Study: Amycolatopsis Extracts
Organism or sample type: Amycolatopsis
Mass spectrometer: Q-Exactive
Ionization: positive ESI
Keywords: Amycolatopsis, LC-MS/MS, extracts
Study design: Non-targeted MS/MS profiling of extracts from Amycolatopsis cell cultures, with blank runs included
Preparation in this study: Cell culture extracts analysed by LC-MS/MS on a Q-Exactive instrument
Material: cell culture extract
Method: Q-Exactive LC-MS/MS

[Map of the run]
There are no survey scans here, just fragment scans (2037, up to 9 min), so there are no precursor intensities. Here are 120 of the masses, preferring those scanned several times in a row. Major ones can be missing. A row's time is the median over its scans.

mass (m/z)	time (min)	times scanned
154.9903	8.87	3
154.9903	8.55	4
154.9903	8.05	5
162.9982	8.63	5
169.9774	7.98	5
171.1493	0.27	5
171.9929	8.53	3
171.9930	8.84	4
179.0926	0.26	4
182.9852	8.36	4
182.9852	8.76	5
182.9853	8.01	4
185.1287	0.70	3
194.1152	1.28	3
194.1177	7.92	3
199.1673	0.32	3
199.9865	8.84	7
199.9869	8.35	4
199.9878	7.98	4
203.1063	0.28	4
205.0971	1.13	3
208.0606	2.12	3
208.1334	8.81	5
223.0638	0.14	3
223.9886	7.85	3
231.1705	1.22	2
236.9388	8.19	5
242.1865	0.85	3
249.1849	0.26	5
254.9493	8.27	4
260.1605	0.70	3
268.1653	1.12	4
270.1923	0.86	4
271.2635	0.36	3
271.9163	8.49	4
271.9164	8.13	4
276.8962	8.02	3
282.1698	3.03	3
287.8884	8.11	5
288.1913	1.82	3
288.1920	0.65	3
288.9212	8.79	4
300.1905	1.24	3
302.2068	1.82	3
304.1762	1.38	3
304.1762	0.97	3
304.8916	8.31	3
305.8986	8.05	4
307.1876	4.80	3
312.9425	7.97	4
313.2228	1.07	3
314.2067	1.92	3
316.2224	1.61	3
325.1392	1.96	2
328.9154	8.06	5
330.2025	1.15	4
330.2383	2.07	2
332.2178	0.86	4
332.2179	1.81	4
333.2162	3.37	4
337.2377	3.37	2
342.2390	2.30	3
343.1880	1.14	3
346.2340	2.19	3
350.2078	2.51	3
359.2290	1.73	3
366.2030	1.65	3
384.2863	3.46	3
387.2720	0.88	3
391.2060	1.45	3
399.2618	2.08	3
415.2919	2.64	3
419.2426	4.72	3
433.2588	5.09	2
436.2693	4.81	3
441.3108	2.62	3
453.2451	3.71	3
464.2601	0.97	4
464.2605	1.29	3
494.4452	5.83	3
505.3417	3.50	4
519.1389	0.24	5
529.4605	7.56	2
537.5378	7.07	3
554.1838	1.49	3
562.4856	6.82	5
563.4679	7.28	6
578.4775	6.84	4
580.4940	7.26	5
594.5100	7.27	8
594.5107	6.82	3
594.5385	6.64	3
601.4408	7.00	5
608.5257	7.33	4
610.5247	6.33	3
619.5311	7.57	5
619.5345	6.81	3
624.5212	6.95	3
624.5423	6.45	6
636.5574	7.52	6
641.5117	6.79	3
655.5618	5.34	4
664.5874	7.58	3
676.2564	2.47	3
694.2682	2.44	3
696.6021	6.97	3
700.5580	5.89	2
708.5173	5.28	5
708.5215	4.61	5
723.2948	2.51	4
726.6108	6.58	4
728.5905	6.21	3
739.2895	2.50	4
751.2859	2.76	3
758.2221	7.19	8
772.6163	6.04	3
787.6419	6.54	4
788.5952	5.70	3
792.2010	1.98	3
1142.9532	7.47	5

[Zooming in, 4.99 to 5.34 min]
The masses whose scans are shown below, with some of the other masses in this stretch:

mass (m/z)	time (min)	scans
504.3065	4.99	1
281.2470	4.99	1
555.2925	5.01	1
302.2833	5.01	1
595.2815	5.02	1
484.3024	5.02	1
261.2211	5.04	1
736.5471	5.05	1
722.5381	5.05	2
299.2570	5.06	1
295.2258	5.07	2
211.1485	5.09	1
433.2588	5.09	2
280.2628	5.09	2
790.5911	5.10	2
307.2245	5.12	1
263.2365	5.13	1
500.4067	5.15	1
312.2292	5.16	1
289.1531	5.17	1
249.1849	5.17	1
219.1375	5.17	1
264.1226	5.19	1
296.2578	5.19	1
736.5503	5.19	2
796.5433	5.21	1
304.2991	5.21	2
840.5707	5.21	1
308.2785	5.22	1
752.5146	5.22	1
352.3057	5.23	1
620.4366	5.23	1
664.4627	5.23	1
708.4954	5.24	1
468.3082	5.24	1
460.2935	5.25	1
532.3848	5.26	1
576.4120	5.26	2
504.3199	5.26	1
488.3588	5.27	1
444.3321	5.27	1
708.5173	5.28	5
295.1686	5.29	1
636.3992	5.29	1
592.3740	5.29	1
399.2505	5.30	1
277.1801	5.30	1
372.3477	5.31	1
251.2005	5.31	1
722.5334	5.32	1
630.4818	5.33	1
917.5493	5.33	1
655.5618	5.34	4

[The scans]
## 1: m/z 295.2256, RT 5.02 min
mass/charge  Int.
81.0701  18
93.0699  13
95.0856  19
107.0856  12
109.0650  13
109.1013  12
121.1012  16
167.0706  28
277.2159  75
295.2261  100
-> Level 3: related to the [M+H]+ ion of 8-[3-oxo-2-[(E)-pent-2-enyl]cyclopenten-1-yl]octanoic acid, CCC=CCC1=C(CCCCCCCC(=O)O)CCC1=O, with +H2 (+2.0157 Da). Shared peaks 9, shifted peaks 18. That gives C18H30O3 ([M+H]+). The link is tentative.
Fragment ions: m/z 81.0701 C6H9+ | m/z 93.0699 C7H9+ | m/z 95.0856 C7H11+ | m/z 107.0856 C8H11+ | m/z 109.0650 C7H9O+ | m/z 109.1013 C8H13+ | m/z 121.1012 C9H13+ | m/z 277.2159 C18H29O2+ | m/z 295.2261 precursor

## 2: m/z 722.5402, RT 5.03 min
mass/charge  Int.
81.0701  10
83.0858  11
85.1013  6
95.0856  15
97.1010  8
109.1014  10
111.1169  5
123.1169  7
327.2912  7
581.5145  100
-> Candidate ion formulas, none certain: C38H76NO11+, score 0.49. Low-mass fragments fit 123.1169 C9H15+, 111.1169 C8H15+, 109.1014 C8H13+, 97.1010 C7H13+, 95.0856 C7H11+, 85.1013 C6H13+, 83.0858 C6H11+, 81.0701 C6H9+.

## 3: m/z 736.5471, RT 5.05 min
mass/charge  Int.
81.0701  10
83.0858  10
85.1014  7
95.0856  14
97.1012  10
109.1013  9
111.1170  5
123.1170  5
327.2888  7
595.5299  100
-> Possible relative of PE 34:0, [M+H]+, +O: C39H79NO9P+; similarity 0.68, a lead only. Candidate ion formulas, none certain: C39H79NO9P+, score 0.56. The first would be C39H78NO9P as [M+H]+. Under C39H79NO9P+: peaks explained: 595.5299 C37H71O5+, 327.2888 C20H39O3+, 123.1170 C9H15+, 111.1170 C8H15+, 109.1013 C8H13+, 97.1012 C7H13+, 95.0856 C7H11+, 85.1014 C6H13+, 83.0858 C6H11+, 81.0701 C6H9+. Losses from the precursor: C2H8NO4P to 595.5299.

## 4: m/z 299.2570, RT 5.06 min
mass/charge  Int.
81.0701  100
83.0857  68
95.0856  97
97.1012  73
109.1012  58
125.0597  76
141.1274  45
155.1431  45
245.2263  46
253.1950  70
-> The ion is C18H35O3+. Confidence 1.00.
Fragment ions: m/z 81.0701 C6H9+ | m/z 83.0857 C6H11+ | m/z 95.0856 C7H11+ | m/z 97.1012 C7H13+ | m/z 109.1012 C8H13+ | m/z 125.0597 C7H9O2+ | m/z 141.1274 C9H17O+ | m/z 155.1431 C10H19O+ | m/z 245.2263 C18H29+

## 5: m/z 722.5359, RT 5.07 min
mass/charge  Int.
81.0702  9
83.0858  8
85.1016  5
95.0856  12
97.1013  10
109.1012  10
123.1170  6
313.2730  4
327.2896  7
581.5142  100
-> Tentative composition C38H77NO9P+. Confidence 0.65.
Fragment ions: m/z 81.0702 C6H9+ | m/z 83.0858 C6H11+ | m/z 85.1016 C6H13+ | m/z 95.0856 C7H11+ | m/z 97.1013 C7H13+ | m/z 109.1012 C8H13+ | m/z 123.1170 C9H15+ | m/z 313.2730 C19H37O3+ | m/z 327.2896 C20H39O3+ | m/z 581.5142 C36H69O5+

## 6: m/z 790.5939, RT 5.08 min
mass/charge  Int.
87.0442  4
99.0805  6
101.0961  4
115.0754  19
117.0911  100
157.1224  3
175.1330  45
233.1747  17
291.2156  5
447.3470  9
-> [M+NH4]+ of C39H80O14, probably CC(O)COC(C)COC(C)COC(C)COC(C)COC(C)COC(C)COC(C)COC(C)COC(C)COC(C)COC(C)COC(C)CO. Confidence 0.76. Likely class: Organooxygen compounds.
Fragment ions: m/z 99.0805 C6H11O+ | m/z 101.0961 C6H13O+ | m/z 115.0754 C6H11O2+ | m/z 117.0911 C6H13O2+ | m/z 175.1330 C9H19O3+ | m/z 233.1747 C12H25O4+ | m/z 291.2156 C15H31O5+
Ranked candidates for C39H80O14 [M+NH4]+: CC(O)COC(C)COC(C)COC(C)COC(C)COC(C)COC(C)COC(C)COC(C)COC(C)COC(C)COC(C)COC(C)CO, p=0.76 | not listed, p=0.24

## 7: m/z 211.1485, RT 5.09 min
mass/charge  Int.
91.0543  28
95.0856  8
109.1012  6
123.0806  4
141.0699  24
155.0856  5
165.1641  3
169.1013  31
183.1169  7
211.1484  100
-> The ion is C16H19+. Confidence 0.98.
Fragment ions: m/z 91.0543 C7H7+ | m/z 95.0856 C7H11+ | m/z 109.1012 C8H13+ | m/z 141.0699 C11H9+ | m/z 155.0856 C12H11+ | m/z 169.1013 C13H13+ | m/z 183.1169 C14H15+ | m/z 211.1484 precursor

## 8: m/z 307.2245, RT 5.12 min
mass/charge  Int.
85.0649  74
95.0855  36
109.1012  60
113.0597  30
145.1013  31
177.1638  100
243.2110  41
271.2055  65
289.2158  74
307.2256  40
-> Low-mass fragments fit 113.0597 C6H9O2+, 109.1012 C8H13+, 95.0855 C7H11+, 85.0649 C5H9O+.

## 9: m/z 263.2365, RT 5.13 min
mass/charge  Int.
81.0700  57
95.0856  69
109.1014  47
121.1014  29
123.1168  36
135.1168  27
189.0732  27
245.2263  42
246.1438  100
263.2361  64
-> The ion is C18H31O+. Confidence 1.00.
Fragment ions: m/z 81.0700 C6H9+ | m/z 95.0856 C7H11+ | m/z 109.1014 C8H13+ | m/z 121.1014 C9H13+ | m/z 123.1168 C9H15+ | m/z 135.1168 C10H15+ | m/z 245.2263 C18H29+ | m/z 263.2361 precursor

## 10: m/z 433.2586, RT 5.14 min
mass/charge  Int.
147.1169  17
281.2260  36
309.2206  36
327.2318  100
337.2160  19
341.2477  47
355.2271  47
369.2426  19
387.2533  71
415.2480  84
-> The ion is C25H37O6+. Confidence 0.99.
Fragment ions: m/z 147.1169 C11H15+ | m/z 281.2260 C21H29+ | m/z 309.2206 C22H29O+ | m/z 327.2318 C22H31O2+ | m/z 337.2160 C23H29O2+ | m/z 341.2477 C23H33O2+ | m/z 355.2271 C23H31O3+ | m/z 369.2426 C24H33O3+ | m/z 387.2533 C24H35O4+ | m/z 415.2480 C25H35O5+

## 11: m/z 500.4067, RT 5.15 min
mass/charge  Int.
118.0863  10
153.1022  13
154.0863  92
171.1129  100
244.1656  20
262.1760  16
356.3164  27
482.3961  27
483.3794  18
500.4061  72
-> Best formula C27H53N3O5 as [M+H]+; not identified further.
Fragment ions: m/z 118.0863 C5H12NO2+ | m/z 153.1022 C8H13N2O+ | m/z 154.0863 C8H12NO2+ | m/z 171.1129 C8H15N2O2+ | m/z 244.1656 C11H22N3O3+ | m/z 262.1760 C11H24N3O4+ | m/z 356.3164 C21H42NO3+ | m/z 482.3961 C27H52N3O4+ | m/z 483.3794 C27H51N2O5+ | m/z 500.4061 precursor

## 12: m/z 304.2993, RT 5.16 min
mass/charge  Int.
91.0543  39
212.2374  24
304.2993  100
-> Tentatively Benzododecinium, CCCCCCCCCCCC[N+](C)(C)Cc1ccccc1 or a related isomer (C21H38N, [M]+). Confidence 0.63. Likely class: Benzene and substituted derivatives.
Fragment ions: m/z 91.0543 C7H7+ | m/z 212.2374 C14H30N+ | m/z 304.2993 precursor

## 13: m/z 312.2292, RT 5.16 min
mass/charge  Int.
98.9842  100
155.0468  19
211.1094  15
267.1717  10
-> C14H35NO4P+; most likely C14H31O4P as [M+NH4]+. No structure assigned. Confidence 0.72. Likely class: Organic phosphoric acids and derivatives.
Fragment ions: m/z 98.9842 H4O4P+ | m/z 155.0468 C4H12O4P+ | m/z 211.1094 C8H20O4P+ | m/z 267.1717 C12H28O4P+
Ranked candidates for C14H31O4P [M+NH4]+: dibutyl hexyl phosphate, CCCCCCOP(=O)(OCCCC)OCCCC, p=0.11 | butyl ethyl octyl phosphate, CCCCCCCCOP(=O)(OCC)OCCCC, p=0.04 | not listed, p=0.85

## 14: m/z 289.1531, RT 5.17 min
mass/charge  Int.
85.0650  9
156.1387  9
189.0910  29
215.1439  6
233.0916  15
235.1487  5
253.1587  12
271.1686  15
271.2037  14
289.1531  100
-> Probably not a sample metabolite as such: calcium adduct ion, CaC10H28NO4Na+. Confidence 0.50.

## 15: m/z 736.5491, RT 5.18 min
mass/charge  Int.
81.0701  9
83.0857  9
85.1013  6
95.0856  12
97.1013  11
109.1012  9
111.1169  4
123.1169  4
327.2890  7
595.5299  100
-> Tentative composition C39H79NO9P+. Another ion of the same compound would help confirm this. Confidence 0.75.
Fragment ions: m/z 81.0701 C6H9+ | m/z 83.0857 C6H11+ | m/z 85.1013 C6H13+ | m/z 95.0856 C7H11+ | m/z 97.1013 C7H13+ | m/z 109.1012 C8H13+ | m/z 111.1169 C8H15+ | m/z 123.1169 C9H15+ | m/z 327.2890 C20H39O3+ | m/z 595.5299 C37H71O5+

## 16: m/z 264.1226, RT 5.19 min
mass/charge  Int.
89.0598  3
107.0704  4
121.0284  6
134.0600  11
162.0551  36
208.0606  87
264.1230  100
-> The ion is C14H18NO4+. Confidence 0.93.
Fragment ions: m/z 107.0704 C4H11O3+ | m/z 121.0284 C7H5O2+ | m/z 134.0600 C8H8NO+ | m/z 162.0551 C9H8NO2+ | m/z 208.0606 C10H10NO4+ | m/z 264.1230 precursor

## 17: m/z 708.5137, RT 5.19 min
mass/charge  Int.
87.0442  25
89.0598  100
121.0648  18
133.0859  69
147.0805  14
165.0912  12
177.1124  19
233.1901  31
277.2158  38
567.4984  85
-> Tentative composition C37H75NO9P+. A better scan would help confirm this. Confidence 0.70.
Fragment ions: m/z 87.0442 C4H7O2+ | m/z 121.0648 C8H9O+ | m/z 147.0805 C10H11O+ | m/z 165.0912 C10H13O2+ | m/z 233.1901 C16H25O+ | m/z 277.2158 C18H29O2+ | m/z 567.4984 C35H67O5+

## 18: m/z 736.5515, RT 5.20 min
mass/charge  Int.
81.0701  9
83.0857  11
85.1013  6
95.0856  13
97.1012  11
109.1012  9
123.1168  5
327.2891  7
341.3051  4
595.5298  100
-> Tentative composition C39H79NO9P+. Another ion of the same compound would help confirm this. Confidence 0.56.
Fragment ions: m/z 81.0701 C6H9+ | m/z 83.0857 C6H11+ | m/z 85.1013 C6H13+ | m/z 95.0856 C7H11+ | m/z 97.1012 C7H13+ | m/z 109.1012 C8H13+ | m/z 123.1168 C9H15+ | m/z 327.2891 C20H39O3+ | m/z 341.3051 C21H41O3+ | m/z 595.5298 C37H71O5+

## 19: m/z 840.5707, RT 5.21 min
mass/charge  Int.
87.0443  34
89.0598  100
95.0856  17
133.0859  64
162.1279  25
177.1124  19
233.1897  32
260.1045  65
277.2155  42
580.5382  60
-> Tentative composition C42H82NO15+. Confidence 0.74.
Fragment ions: m/z 87.0443 C4H7O2+ | m/z 89.0598 C4H9O2+ | m/z 95.0856 C7H11+ | m/z 133.0859 C6H13O3+ | m/z 162.1279 C11H16N+ | m/z 177.1124 C8H17O4+ | m/z 233.1897 C16H25O+ | m/z 260.1045 C15H16O4+• | m/z 277.2155 C18H29O2+

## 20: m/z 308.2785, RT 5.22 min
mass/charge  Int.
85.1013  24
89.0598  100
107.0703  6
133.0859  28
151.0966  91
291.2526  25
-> Tentatively 2-[2-(2-decoxyethoxy)ethoxy]ethanol, CCCCCCCCCCOCCOCCOCCO or a related isomer (C16H34O4, [M+NH4]+). Confidence 0.56. Likely class: Organooxygen compounds.
Fragment ions: m/z 85.1013 C6H13+ | m/z 107.0703 C4H11O3+ | m/z 151.0966 C6H15O4+ | m/z 291.2526 C16H35O4+

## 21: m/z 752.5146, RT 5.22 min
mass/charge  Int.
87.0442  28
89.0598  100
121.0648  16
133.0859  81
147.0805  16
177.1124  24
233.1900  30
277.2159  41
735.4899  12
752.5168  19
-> Tentatively CC(C)(C)CC(C)(C)c1ccc(OCCOCCOCCOCCOCCOCCOCCOCCOCCOCCOCCOCCO)cc1 (C38H70O13, [M+NH4]+). Confidence 0.59. Likely class: Benzene and substituted derivatives.
Fragment ions: m/z 87.0442 C4H7O2+ | m/z 89.0598 C4H9O2+ | m/z 121.0648 C8H9O+ | m/z 133.0859 C6H13O3+ | m/z 147.0805 C10H11O+ | m/z 177.1124 C8H17O4+ | m/z 233.1900 C16H25O+ | m/z 277.2159 C18H29O2+ | m/z 735.4899 C38H71O13+ | m/z 752.5168 precursor
Ranked candidates for C38H70O13 [M+NH4]+: CC(C)(C)CC(C)(C)c1ccc(OCCOCCOCCOCCOCCOCCOCCOCCOCCOCCOCCOCCO)cc1, p=0.59 | CCCCCCCCc1ccc(OCCOCCOCCOCCOCCOCCOCCOCCOCCOCCOCCOCCO)cc1, p=0.08 | not listed, p=0.33

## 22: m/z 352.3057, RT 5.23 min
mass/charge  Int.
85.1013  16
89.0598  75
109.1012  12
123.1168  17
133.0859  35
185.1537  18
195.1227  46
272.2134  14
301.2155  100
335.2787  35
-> The ion is C18H42NO5+. Confidence 0.99. Likely class: Organooxygen compounds.
Fragment ions: m/z 85.1013 C6H13+ | m/z 109.1012 C8H13+ | m/z 123.1168 C9H15+ | m/z 185.1537 C11H21O2+ | m/z 195.1227 C8H19O5+ | m/z 335.2787 C18H39O5+

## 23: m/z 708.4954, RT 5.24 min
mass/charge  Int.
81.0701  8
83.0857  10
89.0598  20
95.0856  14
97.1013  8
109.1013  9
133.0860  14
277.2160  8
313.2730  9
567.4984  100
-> Low-mass fragments fit 133.0860 C6H13O3+, 109.1013 C8H13+, 97.1013 C7H13+, 95.0856 C7H11+, 89.0598 C4H9O2+, 83.0857 C6H11+, 81.0701 C6H9+. Possible markers: 89.0598 (polyethylene glycol unit).

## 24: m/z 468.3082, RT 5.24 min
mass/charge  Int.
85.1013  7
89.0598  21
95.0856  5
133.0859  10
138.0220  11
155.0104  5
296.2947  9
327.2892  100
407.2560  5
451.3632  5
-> Fragments are those of a lysophosphatidylethanolamine. Mass fits LPE 17:0, C22H46NO7P, as [M+H]+. Branching and the place of the chain on the backbone are not determined.
Fragment ions: m/z 85.1013 C6H13+ | m/z 89.0598 C4H9O2+ | m/z 95.0856 C7H11+ | m/z 133.0859 C6H13O3+ | m/z 155.0104 C3H8O5P+ | m/z 296.2947 C19H38NO+ | m/z 327.2892 C20H39O3+ | m/z 407.2560 C20H40O6P+

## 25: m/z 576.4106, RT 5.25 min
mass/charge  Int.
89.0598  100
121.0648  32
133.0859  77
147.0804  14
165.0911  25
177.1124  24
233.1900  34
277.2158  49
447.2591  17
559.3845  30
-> Tentatively Anapoe-X-114, CC(C)(C)CC(C)(C)c1ccc(OCCOCCOCCOCCOCCOCCOCCOCCO)cc1 (C30H54O9, [M+NH4]+). Confidence 0.53.
Fragment ions: m/z 89.0598 C4H9O2+ | m/z 121.0648 C8H9O+ | m/z 133.0859 C6H13O3+ | m/z 147.0804 C10H11O+ | m/z 165.0911 C10H13O2+ | m/z 177.1124 C8H17O4+ | m/z 233.1900 C16H25O+ | m/z 277.2158 C18H29O2+ | m/z 447.2591 C22H39O9+ | m/z 559.3845 C30H55O9+
Ranked candidates for C30H54O9 [M+NH4]+: Anapoe-X-114, CC(C)(C)CC(C)(C)c1ccc(OCCOCCOCCOCCOCCOCCOCCOCCO)cc1, p=0.53 | CCCCCCCCc1ccc(OCCOCCOCCOCCOCCOCCOCCOCCO)cc1, p=0.11 | not listed, p=0.36

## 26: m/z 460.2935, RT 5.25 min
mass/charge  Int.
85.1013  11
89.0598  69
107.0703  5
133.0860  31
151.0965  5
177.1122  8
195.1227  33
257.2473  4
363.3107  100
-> Likely CCCCCCCCCCCCOCCOCCOCCOCCOS(=O)(=O)O or a close isomer (C20H42O8S, [M+NH4]+). Confidence 0.75. Likely class: Organic sulfuric acids and derivatives.
Fragment ions: m/z 85.1013 C6H13+ | m/z 89.0598 C4H9O2+ | m/z 107.0703 C4H11O3+ | m/z 133.0860 C6H13O3+ | m/z 151.0965 C6H15O4+ | m/z 177.1122 C8H17O4+ | m/z 195.1227 C8H19O5+ | m/z 257.2473 C16H33O2+ | m/z 363.3107 C20H43O5+

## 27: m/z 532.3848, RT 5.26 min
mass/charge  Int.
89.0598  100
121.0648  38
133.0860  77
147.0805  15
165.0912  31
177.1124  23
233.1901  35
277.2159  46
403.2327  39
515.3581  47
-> [M+NH4]+ of C28H50O8, probably CC(C)(C)CC(C)(C)c1ccc(OCCOCCOCCOCCOCCOCCOCCO)cc1. Confidence 0.78. Likely class: Benzene and substituted derivatives.
Fragment ions: m/z 121.0648 C8H9O+ | m/z 147.0805 C10H11O+ | m/z 165.0912 C10H13O2+ | m/z 233.1901 C16H25O+ from *CCOc1ccc(C(C)(C)CC(C)(C)C)cc1 | m/z 277.2159 C18H29O2+ from *CCOCCOc1ccc(C(C)(C)CC(C)(C)C)cc1 | m/z 403.2327 C20H35O8+ from *c1ccc(OCCOCCOCCOCCOCCOCCOCCO)cc1 | m/z 515.3581 C28H51O8+
Ranked candidates for C28H50O8 [M+NH4]+: CC(C)(C)CC(C)(C)c1ccc(OCCOCCOCCOCCOCCOCCOCCO)cc1, p=0.78 | not listed, p=0.22

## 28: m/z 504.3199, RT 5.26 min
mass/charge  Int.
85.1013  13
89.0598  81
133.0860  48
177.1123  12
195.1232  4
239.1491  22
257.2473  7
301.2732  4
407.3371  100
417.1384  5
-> Likely C12-alkyl-5-ethoxy-sulfate, CCCCCCCCCCCCOCCOCCOCCOCCOCCOS(=O)(=O)O or a close isomer (C22H46O9S, [M+NH4]+). Confidence 0.74. Likely class: Organic sulfuric acids and derivatives.
Fragment ions: m/z 85.1013 C6H13+ | m/z 89.0598 C4H9O2+ | m/z 133.0860 C6H13O3+ | m/z 177.1123 C8H17O4+ | m/z 239.1491 C10H23O6+ | m/z 257.2473 C16H33O2+ | m/z 301.2732 C18H37O3+ | m/z 407.3371 C22H47O6+

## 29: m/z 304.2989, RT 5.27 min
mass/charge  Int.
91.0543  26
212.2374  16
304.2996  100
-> Tentative composition C21H38N+. Confidence 0.84. Likely class: Benzene and substituted derivatives.
Fragment ions: m/z 91.0543 C7H7+ | m/z 212.2374 C14H30N+ | m/z 304.2996 precursor

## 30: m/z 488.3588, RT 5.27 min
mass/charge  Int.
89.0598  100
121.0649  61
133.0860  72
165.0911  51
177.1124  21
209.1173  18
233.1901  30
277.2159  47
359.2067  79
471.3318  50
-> [M+NH4]+ of C26H46O7, probably CC(C)(C)CC(C)(C)c1ccc(OCCOCCOCCOCCOCCOCCO)cc1. Confidence 0.78. Likely class: Benzene and substituted derivatives.
Fragment ions: m/z 121.0649 C8H9O+ | m/z 165.0911 C10H13O2+ | m/z 209.1173 C12H17O3+ | m/z 233.1901 C16H25O+ from *CCOc1ccc(C(C)(C)CC(C)(C)C)cc1 | m/z 359.2067 C18H31O7+ from *c1ccc(OCCOCCOCCOCCOCCOCCO)cc1 | m/z 471.3318 C26H47O7+
Ranked candidates for C26H46O7 [M+NH4]+: CC(C)(C)CC(C)(C)c1ccc(OCCOCCOCCOCCOCCOCCO)cc1, p=0.78 | not listed, p=0.22

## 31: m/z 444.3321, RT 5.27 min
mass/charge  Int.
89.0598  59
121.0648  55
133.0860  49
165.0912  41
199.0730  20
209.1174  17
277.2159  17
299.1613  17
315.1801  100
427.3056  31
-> [M+NH4]+ of C24H42O6, probably CC(C)(C)CC(C)(C)c1ccc(OCCOCCOCCOCCOCCO)cc1. Confidence 0.76. Likely class: Benzene and substituted derivatives.
Fragment ions: m/z 121.0648 C8H9O+ | m/z 165.0912 C10H13O2+ | m/z 209.1174 C12H17O3+ | m/z 315.1801 C16H27O6+ from *c1ccc(OCCOCCOCCOCCOCCO)cc1 | m/z 427.3056 C24H43O6+
Ranked candidates for C24H42O6 [M+NH4]+: CC(C)(C)CC(C)(C)c1ccc(OCCOCCOCCOCCOCCO)cc1, p=0.76 | not listed, p=0.24

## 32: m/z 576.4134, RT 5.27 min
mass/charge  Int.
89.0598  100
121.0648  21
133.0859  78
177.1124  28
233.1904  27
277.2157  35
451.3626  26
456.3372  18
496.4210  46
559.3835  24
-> Tentatively Anapoe-X-114, CC(C)(C)CC(C)(C)c1ccc(OCCOCCOCCOCCOCCOCCOCCOCCO)cc1 (C30H54O9, [M+NH4]+). Confidence 0.50.
Fragment ions: m/z 89.0598 C4H9O2+ | m/z 121.0648 C8H9O+ | m/z 133.0859 C6H13O3+ | m/z 177.1124 C8H17O4+ | m/z 233.1904 C16H25O+ | m/z 277.2157 C18H29O2+ | m/z 451.3626 C24H51O7+ | m/z 559.3835 C30H55O9+
Ranked candidates for C30H54O9 [M+NH4]+: Anapoe-X-114, CC(C)(C)CC(C)(C)c1ccc(OCCOCCOCCOCCOCCOCCOCCOCCO)cc1, p=0.50 | CCCCCCCCc1ccc(OCCOCCOCCOCCOCCOCCOCCOCCO)cc1, p=0.11 | not listed, p=0.39

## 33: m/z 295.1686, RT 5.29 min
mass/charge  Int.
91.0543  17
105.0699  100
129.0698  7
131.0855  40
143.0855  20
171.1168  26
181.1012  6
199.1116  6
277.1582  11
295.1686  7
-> C20H23O2+; most likely C20H22O2 as [M+H]+. No structure assigned. Confidence 0.91.
Fragment ions: m/z 91.0543 C7H7+ | m/z 105.0699 C8H9+ | m/z 129.0698 C10H9+ | m/z 131.0855 C10H11+ | m/z 143.0855 C11H11+ | m/z 171.1168 C13H15+ | m/z 181.1012 C14H13+ | m/z 199.1116 C14H15O+ | m/z 277.1582 C20H21O+ | m/z 295.1686 precursor

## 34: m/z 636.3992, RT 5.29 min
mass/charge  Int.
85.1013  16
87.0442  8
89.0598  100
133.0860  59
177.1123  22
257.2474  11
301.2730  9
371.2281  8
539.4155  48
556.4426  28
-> Likely CCCCCCCCCCCCOCCOCCOCCOCCOCCOCCOCCOCCOS(=O)(=O)O or a close isomer (C28H58O12S, [M+NH4]+). Confidence 0.72. Likely class: Organic sulfuric acids and derivatives.
Fragment ions: m/z 85.1013 C6H13+ | m/z 87.0442 C4H7O2+ | m/z 89.0598 C4H9O2+ | m/z 133.0860 C6H13O3+ | m/z 177.1123 C8H17O4+ | m/z 257.2474 C16H33O2+ | m/z 301.2730 C18H37O3+ | m/z 371.2281 C16H35O9+ | m/z 539.4155 C28H59O9+

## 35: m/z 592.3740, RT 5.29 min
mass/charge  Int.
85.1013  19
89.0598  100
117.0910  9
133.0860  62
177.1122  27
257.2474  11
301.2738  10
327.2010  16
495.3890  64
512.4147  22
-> Tentatively CCCCCCCCCCCCOCCOCCOCCOCCOCCOCCOCCOS(=O)(=O)O or a related isomer (C26H54O11S, [M+NH4]+). Confidence 0.57. Likely class: Organic sulfuric acids and derivatives.
Fragment ions: m/z 85.1013 C6H13+ | m/z 89.0598 C4H9O2+ | m/z 117.0910 C6H13O2+ | m/z 133.0860 C6H13O3+ | m/z 177.1122 C8H17O4+ | m/z 257.2474 C16H33O2+ | m/z 301.2738 C18H37O3+ | m/z 327.2010 C14H31O8+ | m/z 495.3890 C26H55O8+

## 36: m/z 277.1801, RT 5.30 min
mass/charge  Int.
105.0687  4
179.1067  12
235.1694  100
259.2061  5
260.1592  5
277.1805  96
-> C17H25O3+; most likely C17H24O3 as [M+H]+. No structure assigned. Confidence 0.72.
Fragment ions: m/z 179.1067 C11H15O2+ | m/z 235.1694 C15H23O2+ | m/z 277.1805 precursor
Ranked candidates for C17H24O3 [M+H]+: (3,6-ditert-butyl-2-formylphenyl) acetate, CC(=O)Oc1c(C(C)(C)C)ccc(C(C)(C)C)c1C=O, p=0.09 | (2,6-ditert-butyl-4-formylphenyl) acetate, CC(=O)Oc1c(C(C)(C)C)cc(C=O)cc1C(C)(C)C, p=0.04 | CC(=O)OC=C1C=C(C(C)(C)C)C(=O)C(C(C)(C)C)=C1, p=0.03 | not listed, p=0.84

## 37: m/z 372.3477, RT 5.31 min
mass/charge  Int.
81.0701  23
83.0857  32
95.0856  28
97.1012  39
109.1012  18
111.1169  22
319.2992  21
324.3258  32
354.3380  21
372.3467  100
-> The ion is C22H46NO3+. Confidence 1.00.
Fragment ions: m/z 81.0701 C6H9+ | m/z 83.0857 C6H11+ | m/z 95.0856 C7H11+ | m/z 97.1012 C7H13+ | m/z 109.1012 C8H13+ | m/z 111.1169 C8H15+ | m/z 319.2992 C22H39O+ | m/z 324.3258 C21H42NO+ | m/z 354.3380 C22H44NO2+ | m/z 372.3467 precursor

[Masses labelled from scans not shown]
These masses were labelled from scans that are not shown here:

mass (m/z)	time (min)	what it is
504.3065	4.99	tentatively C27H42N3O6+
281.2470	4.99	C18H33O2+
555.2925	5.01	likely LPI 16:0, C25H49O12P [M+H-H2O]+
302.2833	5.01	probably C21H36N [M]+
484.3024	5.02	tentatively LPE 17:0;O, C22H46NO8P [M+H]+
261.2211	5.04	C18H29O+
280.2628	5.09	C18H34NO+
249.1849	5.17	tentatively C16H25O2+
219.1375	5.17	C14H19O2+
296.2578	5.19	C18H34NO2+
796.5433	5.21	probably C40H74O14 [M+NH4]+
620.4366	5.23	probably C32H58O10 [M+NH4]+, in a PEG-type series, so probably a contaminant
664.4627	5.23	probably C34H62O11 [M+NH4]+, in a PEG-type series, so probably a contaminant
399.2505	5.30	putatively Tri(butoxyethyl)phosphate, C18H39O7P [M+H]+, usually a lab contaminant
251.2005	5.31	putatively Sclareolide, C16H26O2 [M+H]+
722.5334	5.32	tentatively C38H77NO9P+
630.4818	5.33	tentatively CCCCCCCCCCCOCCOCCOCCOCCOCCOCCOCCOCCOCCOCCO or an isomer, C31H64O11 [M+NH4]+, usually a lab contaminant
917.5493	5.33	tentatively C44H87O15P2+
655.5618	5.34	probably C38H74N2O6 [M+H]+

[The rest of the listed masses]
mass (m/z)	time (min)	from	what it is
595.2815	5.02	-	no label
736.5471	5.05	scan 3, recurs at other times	no label (perhaps background, or a peak's tail)
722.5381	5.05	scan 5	tentatively C38H77NO9P+
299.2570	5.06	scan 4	C18H35O3+
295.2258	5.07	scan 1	probably C18H30O3 [M+H]+
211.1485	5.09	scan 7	C16H19+
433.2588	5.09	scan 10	C25H37O6+
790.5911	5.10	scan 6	likely CC(O)COC(C)COC(C)COC(C)COC(C)COC(C)COC(C)COC(C)COC(C)COC(C)COC(C)COC(C)COC(C)CO, C39H80O14 [M+NH4]+, usually a lab contaminant
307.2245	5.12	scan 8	no label
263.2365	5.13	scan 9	C18H31O+
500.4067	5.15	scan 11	probably C27H53N3O5 [M+H]+
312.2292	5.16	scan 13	probably C14H31O4P [M+NH4]+
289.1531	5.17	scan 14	probably a calcium adduct ion
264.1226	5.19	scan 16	C14H18NO4+
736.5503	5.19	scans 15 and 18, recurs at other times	tentatively C39H79NO9P+ (perhaps background, or a peak's tail)
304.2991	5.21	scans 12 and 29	tentatively Benzododecinium or an isomer, C21H38N [M]+, usually a lab contaminant
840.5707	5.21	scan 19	tentatively C42H82NO15+
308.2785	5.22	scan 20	tentatively 2-[2-(2-decoxyethoxy)ethoxy]ethanol or an isomer, C16H34O4 [M+NH4]+, usually a lab contaminant
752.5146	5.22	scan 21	tentatively CC(C)(C)CC(C)(C)c1ccc(OCCOCCOCCOCCOCCOCCOCCOCCOCCOCCOCCOCCO)cc1, C38H70O13 [M+NH4]+, usually a lab contaminant
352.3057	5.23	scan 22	C18H42NO5+
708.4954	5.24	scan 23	no label
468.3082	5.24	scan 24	LPE 17:0, C22H46NO7P [M+H]+
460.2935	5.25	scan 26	likely CCCCCCCCCCCCOCCOCCOCCOCCOS(=O)(=O)O or an isomer, C20H42O8S [M+NH4]+, usually a lab contaminant
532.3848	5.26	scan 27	likely CC(C)(C)CC(C)(C)c1ccc(OCCOCCOCCOCCOCCOCCOCCO)cc1, C28H50O8 [M+NH4]+, usually a lab contaminant
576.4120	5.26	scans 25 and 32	tentatively Anapoe-X-114, C30H54O9 [M+NH4]+, usually a lab contaminant
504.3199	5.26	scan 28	likely C12-alkyl-5-ethoxy-sulfate or an isomer, C22H46O9S [M+NH4]+, usually a lab contaminant
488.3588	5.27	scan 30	likely CC(C)(C)CC(C)(C)c1ccc(OCCOCCOCCOCCOCCOCCO)cc1, C26H46O7 [M+NH4]+, usually a lab contaminant
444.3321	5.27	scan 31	likely CC(C)(C)CC(C)(C)c1ccc(OCCOCCOCCOCCOCCO)cc1, C24H42O6 [M+NH4]+, usually a lab contaminant
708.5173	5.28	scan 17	tentatively C37H75NO9P+
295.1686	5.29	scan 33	probably C20H22O2 [M+H]+
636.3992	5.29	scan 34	likely CCCCCCCCCCCCOCCOCCOCCOCCOCCOCCOCCOCCOS(=O)(=O)O or an isomer, C28H58O12S [M+NH4]+, usually a lab contaminant
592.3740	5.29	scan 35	tentatively CCCCCCCCCCCCOCCOCCOCCOCCOCCOCCOCCOS(=O)(=O)O or an isomer, C26H54O11S [M+NH4]+, usually a lab contaminant
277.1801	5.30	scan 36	probably C17H24O3 [M+H]+
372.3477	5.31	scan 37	C22H46NO3+